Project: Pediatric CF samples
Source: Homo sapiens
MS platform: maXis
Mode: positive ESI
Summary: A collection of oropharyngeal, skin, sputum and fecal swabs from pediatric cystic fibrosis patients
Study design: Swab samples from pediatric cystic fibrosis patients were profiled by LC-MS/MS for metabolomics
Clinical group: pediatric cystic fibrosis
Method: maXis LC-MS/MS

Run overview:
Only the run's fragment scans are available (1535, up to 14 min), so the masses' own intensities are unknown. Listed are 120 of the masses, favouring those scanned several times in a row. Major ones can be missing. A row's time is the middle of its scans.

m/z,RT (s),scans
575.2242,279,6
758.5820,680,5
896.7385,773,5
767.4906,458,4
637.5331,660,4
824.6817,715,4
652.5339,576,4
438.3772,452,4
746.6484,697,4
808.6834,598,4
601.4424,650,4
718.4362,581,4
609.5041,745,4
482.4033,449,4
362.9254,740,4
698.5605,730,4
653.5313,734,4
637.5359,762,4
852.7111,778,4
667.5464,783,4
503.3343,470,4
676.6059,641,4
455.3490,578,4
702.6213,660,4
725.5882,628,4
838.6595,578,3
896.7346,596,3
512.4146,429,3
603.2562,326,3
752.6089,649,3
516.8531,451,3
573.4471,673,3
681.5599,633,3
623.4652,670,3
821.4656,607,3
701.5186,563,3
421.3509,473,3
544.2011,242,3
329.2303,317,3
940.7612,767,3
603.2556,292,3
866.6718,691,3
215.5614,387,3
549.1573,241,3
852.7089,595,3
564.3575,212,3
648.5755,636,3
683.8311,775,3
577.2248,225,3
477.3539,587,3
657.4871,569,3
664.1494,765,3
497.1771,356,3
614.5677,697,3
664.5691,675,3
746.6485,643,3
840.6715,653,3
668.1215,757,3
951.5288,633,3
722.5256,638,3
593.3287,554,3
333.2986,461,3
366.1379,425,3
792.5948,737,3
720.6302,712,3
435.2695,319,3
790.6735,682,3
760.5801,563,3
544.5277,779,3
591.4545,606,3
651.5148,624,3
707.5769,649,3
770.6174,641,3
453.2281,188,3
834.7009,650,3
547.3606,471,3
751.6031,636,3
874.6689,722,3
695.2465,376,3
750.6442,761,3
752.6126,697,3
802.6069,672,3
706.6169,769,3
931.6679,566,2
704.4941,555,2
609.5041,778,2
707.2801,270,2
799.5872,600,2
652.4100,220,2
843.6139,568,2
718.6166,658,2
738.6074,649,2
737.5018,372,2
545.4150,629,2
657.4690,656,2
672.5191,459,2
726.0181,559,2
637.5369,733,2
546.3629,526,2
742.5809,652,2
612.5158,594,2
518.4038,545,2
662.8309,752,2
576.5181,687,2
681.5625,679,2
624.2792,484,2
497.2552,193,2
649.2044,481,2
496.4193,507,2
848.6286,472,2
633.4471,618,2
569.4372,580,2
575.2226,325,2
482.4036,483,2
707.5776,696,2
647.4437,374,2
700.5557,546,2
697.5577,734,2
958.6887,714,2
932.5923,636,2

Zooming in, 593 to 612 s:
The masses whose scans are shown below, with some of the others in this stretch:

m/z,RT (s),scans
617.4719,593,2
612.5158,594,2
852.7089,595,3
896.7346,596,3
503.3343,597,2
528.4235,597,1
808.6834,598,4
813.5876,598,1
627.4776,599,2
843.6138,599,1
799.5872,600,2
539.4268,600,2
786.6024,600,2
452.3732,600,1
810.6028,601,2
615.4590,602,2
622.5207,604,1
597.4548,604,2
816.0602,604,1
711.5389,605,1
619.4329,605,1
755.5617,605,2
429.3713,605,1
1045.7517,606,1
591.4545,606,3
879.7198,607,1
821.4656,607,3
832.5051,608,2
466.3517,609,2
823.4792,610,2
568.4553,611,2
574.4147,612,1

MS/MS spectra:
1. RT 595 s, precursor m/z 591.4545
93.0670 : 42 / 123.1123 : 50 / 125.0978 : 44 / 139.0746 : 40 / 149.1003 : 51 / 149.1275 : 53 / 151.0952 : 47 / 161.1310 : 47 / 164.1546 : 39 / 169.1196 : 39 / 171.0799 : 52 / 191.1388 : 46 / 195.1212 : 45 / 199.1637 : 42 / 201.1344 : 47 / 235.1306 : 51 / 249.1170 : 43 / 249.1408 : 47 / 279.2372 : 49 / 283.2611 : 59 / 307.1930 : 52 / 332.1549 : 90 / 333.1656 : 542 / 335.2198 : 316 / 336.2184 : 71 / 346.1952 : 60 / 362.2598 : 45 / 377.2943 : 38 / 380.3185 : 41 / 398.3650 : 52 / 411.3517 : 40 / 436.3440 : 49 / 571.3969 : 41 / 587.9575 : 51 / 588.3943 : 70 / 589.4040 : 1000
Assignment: Ion formula probably C34H64NaO6+. A better scan would help confirm this. Some main peaks are unassigned, so the spectrum may be mixed.

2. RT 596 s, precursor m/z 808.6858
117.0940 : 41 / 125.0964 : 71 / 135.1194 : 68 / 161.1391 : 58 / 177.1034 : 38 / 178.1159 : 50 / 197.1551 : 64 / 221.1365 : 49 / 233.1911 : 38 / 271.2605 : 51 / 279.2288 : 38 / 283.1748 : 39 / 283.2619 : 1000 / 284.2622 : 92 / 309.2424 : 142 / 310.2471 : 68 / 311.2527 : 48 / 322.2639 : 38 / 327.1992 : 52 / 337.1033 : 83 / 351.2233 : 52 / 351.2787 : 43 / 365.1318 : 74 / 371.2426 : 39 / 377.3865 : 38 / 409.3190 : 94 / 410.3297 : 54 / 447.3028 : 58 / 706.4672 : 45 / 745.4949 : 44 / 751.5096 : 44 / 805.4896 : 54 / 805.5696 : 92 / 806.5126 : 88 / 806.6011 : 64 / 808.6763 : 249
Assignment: Tentatively CCCCCCCCCCCCCCCC(=O)OCCOCCOCCOCCOCCOCCOCCOCCOCCCCCCCCCCCCC or a related isomer (C45H90O10, [M+NH4]+). A better scan would help confirm this.
Fragment ions: 808.6763 = C45H94NO10+ (precursor) | 327.1992 = C14H31O8+ | 309.2424 = C19H33O3+ | 283.2619 = C18H35O2+ | 125.0964 = C8H13O+

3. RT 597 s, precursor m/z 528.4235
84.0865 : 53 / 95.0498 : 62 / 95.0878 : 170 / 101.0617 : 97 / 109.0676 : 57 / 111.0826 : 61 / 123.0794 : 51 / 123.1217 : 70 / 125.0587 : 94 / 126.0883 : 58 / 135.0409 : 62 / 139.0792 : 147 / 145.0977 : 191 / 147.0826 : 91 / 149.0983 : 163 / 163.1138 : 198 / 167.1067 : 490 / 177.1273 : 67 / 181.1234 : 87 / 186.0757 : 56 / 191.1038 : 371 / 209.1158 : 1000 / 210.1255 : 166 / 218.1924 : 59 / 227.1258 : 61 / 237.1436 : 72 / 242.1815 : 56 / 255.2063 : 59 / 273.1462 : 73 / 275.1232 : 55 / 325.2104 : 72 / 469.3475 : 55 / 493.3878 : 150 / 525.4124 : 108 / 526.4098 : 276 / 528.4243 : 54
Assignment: Ion formula probably C30H58NO6+.
Fragment ions: 528.4243 = C30H58NO6+ (precursor) | 493.3878 = C30H53O5+ (loss of H2O + NH3) | 210.1255 = C12H18O3+• | 209.1158 = C12H17O3+ | 186.0757 = C8H12NO4+ | 177.1273 = C12H17O+ | 167.1067 = C10H15O2+ | 125.0587 = C7H9O2+ | 123.0794 = C8H11O+ | 95.0498 = C6H7O+

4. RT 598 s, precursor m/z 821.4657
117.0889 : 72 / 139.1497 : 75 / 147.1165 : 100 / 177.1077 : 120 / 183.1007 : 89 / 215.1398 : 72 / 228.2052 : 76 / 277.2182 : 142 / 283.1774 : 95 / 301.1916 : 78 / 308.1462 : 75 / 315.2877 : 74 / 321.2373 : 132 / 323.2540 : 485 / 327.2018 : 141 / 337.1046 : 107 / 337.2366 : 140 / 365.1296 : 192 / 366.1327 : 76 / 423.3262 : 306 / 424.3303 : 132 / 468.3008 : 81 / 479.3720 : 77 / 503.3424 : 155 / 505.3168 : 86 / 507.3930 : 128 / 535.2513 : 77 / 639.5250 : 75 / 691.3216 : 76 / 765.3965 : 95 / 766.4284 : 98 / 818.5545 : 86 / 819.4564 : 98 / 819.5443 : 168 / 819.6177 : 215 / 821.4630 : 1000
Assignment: Ion formula probably C42H70NaO14+. A better scan would help confirm this.

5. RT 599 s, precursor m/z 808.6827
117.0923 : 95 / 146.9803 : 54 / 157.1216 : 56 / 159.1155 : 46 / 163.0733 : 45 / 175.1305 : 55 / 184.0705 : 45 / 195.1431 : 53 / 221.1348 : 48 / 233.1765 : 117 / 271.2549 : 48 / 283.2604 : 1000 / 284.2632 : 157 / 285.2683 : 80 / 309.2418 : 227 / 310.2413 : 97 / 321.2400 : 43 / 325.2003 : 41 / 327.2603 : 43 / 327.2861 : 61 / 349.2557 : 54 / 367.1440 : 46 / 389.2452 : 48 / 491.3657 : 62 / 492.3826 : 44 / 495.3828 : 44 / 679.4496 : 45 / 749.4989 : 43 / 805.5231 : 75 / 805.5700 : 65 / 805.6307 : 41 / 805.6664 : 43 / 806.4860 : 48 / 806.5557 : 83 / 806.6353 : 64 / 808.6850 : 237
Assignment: Ion formula probably C45H94NO10+. A better scan would help confirm this.

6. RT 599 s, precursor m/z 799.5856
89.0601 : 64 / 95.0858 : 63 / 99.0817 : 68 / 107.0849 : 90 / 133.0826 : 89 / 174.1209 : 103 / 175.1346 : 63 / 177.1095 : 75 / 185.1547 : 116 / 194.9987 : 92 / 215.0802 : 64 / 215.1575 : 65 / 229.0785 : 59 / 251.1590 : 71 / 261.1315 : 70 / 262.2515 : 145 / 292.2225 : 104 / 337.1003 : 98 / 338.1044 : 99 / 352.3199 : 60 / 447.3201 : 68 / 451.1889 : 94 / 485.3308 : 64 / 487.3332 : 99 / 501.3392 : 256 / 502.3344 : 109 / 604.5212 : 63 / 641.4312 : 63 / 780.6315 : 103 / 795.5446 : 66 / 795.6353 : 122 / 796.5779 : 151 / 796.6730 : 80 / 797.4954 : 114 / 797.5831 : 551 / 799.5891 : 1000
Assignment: Fragments with one fitting formula: 107.0849 C8H11+, 95.0858 C7H11+, 89.0601 C4H9O2+.

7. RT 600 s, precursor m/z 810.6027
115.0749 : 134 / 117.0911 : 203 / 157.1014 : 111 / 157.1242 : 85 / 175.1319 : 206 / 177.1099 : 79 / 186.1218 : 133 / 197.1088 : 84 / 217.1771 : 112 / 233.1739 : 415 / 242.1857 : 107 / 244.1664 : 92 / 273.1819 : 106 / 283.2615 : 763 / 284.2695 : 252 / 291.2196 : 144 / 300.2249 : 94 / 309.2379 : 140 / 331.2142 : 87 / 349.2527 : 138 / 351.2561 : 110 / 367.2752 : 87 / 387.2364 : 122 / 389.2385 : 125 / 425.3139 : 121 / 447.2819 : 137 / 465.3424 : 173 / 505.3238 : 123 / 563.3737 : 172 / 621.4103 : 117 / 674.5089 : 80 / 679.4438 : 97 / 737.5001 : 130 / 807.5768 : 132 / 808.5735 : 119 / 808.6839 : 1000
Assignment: Ion formula probably C46H85NO8P+. A better scan would help confirm this.
Fragment ions: 621.4103 = C35H60NO6P+• | 563.3737 = C32H54NO5P+• | 425.3139 = C24H43NO5+• | 351.2561 = C24H33NO+• | 349.2527 = C25H33O+ | 291.2196 = C18H29NO2+• | 283.2615 = C18H35O2+ | 233.1739 = C12H25O4+ | 175.1319 = C9H19O3+ | 157.1014 = C12H13+ | 117.0911 = C6H13O2+ | 115.0749 = C6H11O2+

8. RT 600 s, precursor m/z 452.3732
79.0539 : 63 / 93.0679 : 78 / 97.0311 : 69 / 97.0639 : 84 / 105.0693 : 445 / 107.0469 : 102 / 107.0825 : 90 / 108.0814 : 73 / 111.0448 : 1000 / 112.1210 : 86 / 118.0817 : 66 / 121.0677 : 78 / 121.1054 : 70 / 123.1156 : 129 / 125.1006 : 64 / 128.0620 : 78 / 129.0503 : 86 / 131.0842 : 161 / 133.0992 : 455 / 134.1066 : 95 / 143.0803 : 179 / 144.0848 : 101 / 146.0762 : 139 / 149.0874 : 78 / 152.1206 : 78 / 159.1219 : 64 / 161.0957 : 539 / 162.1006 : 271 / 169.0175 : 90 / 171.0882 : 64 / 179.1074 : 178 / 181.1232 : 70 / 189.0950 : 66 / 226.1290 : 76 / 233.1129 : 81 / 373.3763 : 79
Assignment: Fragments with one fitting formula: 143.0803 C6H11N2O2+, 105.0693 C8H9+, 79.0539 C6H7+.

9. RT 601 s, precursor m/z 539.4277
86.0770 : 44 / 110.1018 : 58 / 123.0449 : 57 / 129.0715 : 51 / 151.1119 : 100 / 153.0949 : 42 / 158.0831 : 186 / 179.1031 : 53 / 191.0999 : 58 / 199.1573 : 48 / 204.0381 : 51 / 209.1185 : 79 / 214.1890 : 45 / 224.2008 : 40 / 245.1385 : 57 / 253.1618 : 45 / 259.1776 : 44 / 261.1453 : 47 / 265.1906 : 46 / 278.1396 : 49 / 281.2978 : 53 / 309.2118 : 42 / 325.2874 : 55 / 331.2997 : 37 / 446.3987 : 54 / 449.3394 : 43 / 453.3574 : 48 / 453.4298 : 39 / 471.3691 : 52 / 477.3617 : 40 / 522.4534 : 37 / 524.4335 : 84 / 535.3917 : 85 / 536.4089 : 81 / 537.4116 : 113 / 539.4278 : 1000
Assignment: Precursor loses C3H2O3 to 453.4298. Fragments with one fitting formula: 151.1119 C10H15O+.

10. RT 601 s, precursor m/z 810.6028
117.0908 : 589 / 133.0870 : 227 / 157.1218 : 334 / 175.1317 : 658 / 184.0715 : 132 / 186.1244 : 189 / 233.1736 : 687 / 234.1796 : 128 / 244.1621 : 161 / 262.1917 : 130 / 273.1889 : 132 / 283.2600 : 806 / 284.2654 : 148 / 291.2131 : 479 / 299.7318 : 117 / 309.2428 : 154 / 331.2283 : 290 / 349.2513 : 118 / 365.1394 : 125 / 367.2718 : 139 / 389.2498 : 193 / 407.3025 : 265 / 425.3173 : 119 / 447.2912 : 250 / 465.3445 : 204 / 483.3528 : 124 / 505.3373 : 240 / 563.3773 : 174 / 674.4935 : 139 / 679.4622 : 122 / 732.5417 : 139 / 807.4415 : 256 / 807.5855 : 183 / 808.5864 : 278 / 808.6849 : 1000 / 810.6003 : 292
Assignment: Ion formula probably C46H85NO8P+. A better scan would help confirm this.

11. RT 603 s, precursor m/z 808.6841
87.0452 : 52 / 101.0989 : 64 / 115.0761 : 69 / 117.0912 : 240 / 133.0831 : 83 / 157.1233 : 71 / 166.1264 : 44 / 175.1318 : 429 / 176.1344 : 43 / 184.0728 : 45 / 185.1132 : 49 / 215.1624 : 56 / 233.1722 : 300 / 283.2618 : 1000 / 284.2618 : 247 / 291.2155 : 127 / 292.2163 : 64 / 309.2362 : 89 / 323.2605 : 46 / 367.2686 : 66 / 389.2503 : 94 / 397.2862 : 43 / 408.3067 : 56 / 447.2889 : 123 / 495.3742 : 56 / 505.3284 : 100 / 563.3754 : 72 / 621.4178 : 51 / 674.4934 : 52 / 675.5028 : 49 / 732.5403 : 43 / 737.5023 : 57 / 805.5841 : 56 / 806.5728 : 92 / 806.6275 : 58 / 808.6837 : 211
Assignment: Tentatively CCCCCCCCCCCCCCCC(=O)OCCOCCOCCOCCOCCOCCOCCOCCOCCCCCCCCCCCCC or a related isomer (C45H90O10, [M+NH4]+). A better scan would help confirm this.
Fragment ions: 808.6837 = C45H94NO10+ (precursor) | 389.2503 = C20H37O7+ | 367.2686 = C18H39O7+ | 291.2155 = C15H31O5+ | 283.2618 = C18H35O2+ | 215.1624 = C12H23O3+ | 175.1318 = C9H19O3+ | 117.0912 = C6H13O2+

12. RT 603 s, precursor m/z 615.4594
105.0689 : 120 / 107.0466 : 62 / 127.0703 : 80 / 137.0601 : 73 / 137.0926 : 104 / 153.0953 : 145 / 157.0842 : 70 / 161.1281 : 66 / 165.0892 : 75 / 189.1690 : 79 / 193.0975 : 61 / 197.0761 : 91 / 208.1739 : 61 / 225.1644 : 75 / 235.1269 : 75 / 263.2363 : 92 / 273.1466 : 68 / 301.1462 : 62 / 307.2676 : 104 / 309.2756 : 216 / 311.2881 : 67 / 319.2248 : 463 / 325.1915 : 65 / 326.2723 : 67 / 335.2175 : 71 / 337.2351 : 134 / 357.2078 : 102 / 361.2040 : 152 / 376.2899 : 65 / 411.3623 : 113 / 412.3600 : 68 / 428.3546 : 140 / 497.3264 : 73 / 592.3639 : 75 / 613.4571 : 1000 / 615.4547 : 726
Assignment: Fragments with one fitting formula: 161.1281 C7H17N2O2+, 137.0601 C8H9O2+, 105.0689 C8H9+.

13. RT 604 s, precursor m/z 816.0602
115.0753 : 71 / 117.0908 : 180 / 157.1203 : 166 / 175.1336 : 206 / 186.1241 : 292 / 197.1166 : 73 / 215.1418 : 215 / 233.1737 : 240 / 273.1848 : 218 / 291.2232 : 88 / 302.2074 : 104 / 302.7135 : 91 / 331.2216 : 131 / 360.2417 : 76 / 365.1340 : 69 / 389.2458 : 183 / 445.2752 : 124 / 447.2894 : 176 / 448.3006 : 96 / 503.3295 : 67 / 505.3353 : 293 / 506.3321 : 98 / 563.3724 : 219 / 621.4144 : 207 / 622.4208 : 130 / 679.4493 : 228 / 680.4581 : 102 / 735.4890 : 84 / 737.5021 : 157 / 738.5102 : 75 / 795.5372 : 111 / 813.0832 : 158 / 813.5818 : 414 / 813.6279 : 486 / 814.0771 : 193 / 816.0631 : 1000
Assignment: Fragments with one fitting formula: 117.0908 C6H13O2+, 115.0753 C6H11O2+.

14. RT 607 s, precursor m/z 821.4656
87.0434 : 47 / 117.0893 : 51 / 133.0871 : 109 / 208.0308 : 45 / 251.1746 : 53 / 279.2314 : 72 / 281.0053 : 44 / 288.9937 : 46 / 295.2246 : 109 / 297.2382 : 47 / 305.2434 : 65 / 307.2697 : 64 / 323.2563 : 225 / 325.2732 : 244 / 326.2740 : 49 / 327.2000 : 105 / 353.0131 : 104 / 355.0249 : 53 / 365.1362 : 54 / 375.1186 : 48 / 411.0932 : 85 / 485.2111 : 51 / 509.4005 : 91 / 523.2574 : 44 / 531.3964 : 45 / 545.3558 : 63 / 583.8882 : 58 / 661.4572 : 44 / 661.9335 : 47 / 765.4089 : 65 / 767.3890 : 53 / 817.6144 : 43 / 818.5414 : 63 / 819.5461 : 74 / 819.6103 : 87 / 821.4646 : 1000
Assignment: Ion formula probably C42H70NaO14+. A better scan would help confirm this.
Fragment ions: 821.4646 = C42H70NaO14+ (precursor) | 485.2111 = C25H34NaO8+ | 355.0249 = C12H12NaO11+ | 353.0131 = C14H9O11+ | 327.2000 = C14H31O8+ | 325.2732 = C20H37O3+ | 305.2434 = C18H34NaO2+ | 297.2382 = C16H34NaO3+ | 288.9937 = C11H6NaO8+ | 279.2314 = C18H31O2+ | 87.0434 = C4H7O2+

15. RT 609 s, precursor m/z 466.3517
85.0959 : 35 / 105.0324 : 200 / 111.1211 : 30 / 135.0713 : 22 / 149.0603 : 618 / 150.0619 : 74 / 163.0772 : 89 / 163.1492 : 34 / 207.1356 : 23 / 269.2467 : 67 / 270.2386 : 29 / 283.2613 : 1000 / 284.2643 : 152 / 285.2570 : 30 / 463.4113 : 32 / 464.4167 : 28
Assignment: Ion formula probably C27H48NO5+. A better scan would help confirm this.
Fragment ions: 283.2613 = C18H35O2+ | 269.2467 = C17H33O2+ | 149.0603 = C9H9O2+ | 105.0324 = C7H5O+

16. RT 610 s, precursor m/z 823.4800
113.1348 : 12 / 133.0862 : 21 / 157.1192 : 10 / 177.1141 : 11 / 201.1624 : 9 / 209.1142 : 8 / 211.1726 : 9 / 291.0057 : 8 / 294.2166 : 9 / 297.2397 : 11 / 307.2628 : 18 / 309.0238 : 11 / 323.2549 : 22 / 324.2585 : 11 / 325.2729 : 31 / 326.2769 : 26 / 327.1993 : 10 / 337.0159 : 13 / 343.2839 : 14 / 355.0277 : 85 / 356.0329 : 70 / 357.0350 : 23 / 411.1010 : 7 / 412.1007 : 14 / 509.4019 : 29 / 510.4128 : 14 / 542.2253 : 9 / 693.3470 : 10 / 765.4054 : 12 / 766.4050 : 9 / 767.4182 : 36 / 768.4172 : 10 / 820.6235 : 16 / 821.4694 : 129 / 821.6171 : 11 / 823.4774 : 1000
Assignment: Ion formula probably C42H72NaO14+. A better scan would help confirm this.
Fragment ions: 823.4774 = C42H72NaO14+ (precursor) | 767.4182 = C38H64NaO14+ (loss of C4H8) | 693.3470 = C34H54NaO13+ | 509.4019 = C27H57O8+ | 412.1007 = C18H20O11+• | 356.0329 = C12H13NaO11+• | 343.2839 = C20H39O4+ | 337.0159 = C12H10NaO10+ | 327.1993 = C14H31O8+ | 325.2729 = C20H37O3+ | 323.2549 = C18H36NaO3+ | 309.0238 = C13H9O9+ | 307.2628 = C20H35O2+ | 297.2397 = C16H34NaO3+ | 209.1142 = C10H18NaO3+ | 201.1624 = C15H21+ | 133.0862 = C6H13O3+

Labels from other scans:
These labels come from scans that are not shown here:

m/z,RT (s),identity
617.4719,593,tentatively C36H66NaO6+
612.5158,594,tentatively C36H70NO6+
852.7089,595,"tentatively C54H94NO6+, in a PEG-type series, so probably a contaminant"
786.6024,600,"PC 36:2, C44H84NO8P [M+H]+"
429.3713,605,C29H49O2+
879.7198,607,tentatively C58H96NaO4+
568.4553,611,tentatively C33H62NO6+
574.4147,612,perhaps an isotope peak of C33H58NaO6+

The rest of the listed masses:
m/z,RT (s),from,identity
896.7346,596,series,"probably a PEG-type polymer or detergent, in a series with steps of C2H4O"
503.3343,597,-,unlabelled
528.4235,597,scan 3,tentatively C30H58NO6+
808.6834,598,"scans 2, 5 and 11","tentatively CCCCCCCCCCCCCCCC(=O)OCCOCCOCCOCCOCCOCCOCCOCCOCCCCCCCCCCCCC or an isomer, C45H90O10 [M+NH4]+, usually a lab contaminant"
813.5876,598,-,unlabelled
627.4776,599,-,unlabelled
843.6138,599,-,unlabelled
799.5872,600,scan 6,unlabelled
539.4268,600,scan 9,unlabelled
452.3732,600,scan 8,unlabelled
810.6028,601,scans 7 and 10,tentatively C46H85NO8P+
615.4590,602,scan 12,unlabelled
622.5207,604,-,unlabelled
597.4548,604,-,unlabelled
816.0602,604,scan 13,unlabelled
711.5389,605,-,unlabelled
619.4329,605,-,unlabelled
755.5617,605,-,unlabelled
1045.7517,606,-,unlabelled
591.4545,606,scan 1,tentatively C34H64NaO6+ (the spectrum may be mixed)
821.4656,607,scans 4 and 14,tentatively C42H70NaO14+
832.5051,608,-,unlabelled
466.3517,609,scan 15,tentatively C27H48NO5+
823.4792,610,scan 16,tentatively C42H72NaO14+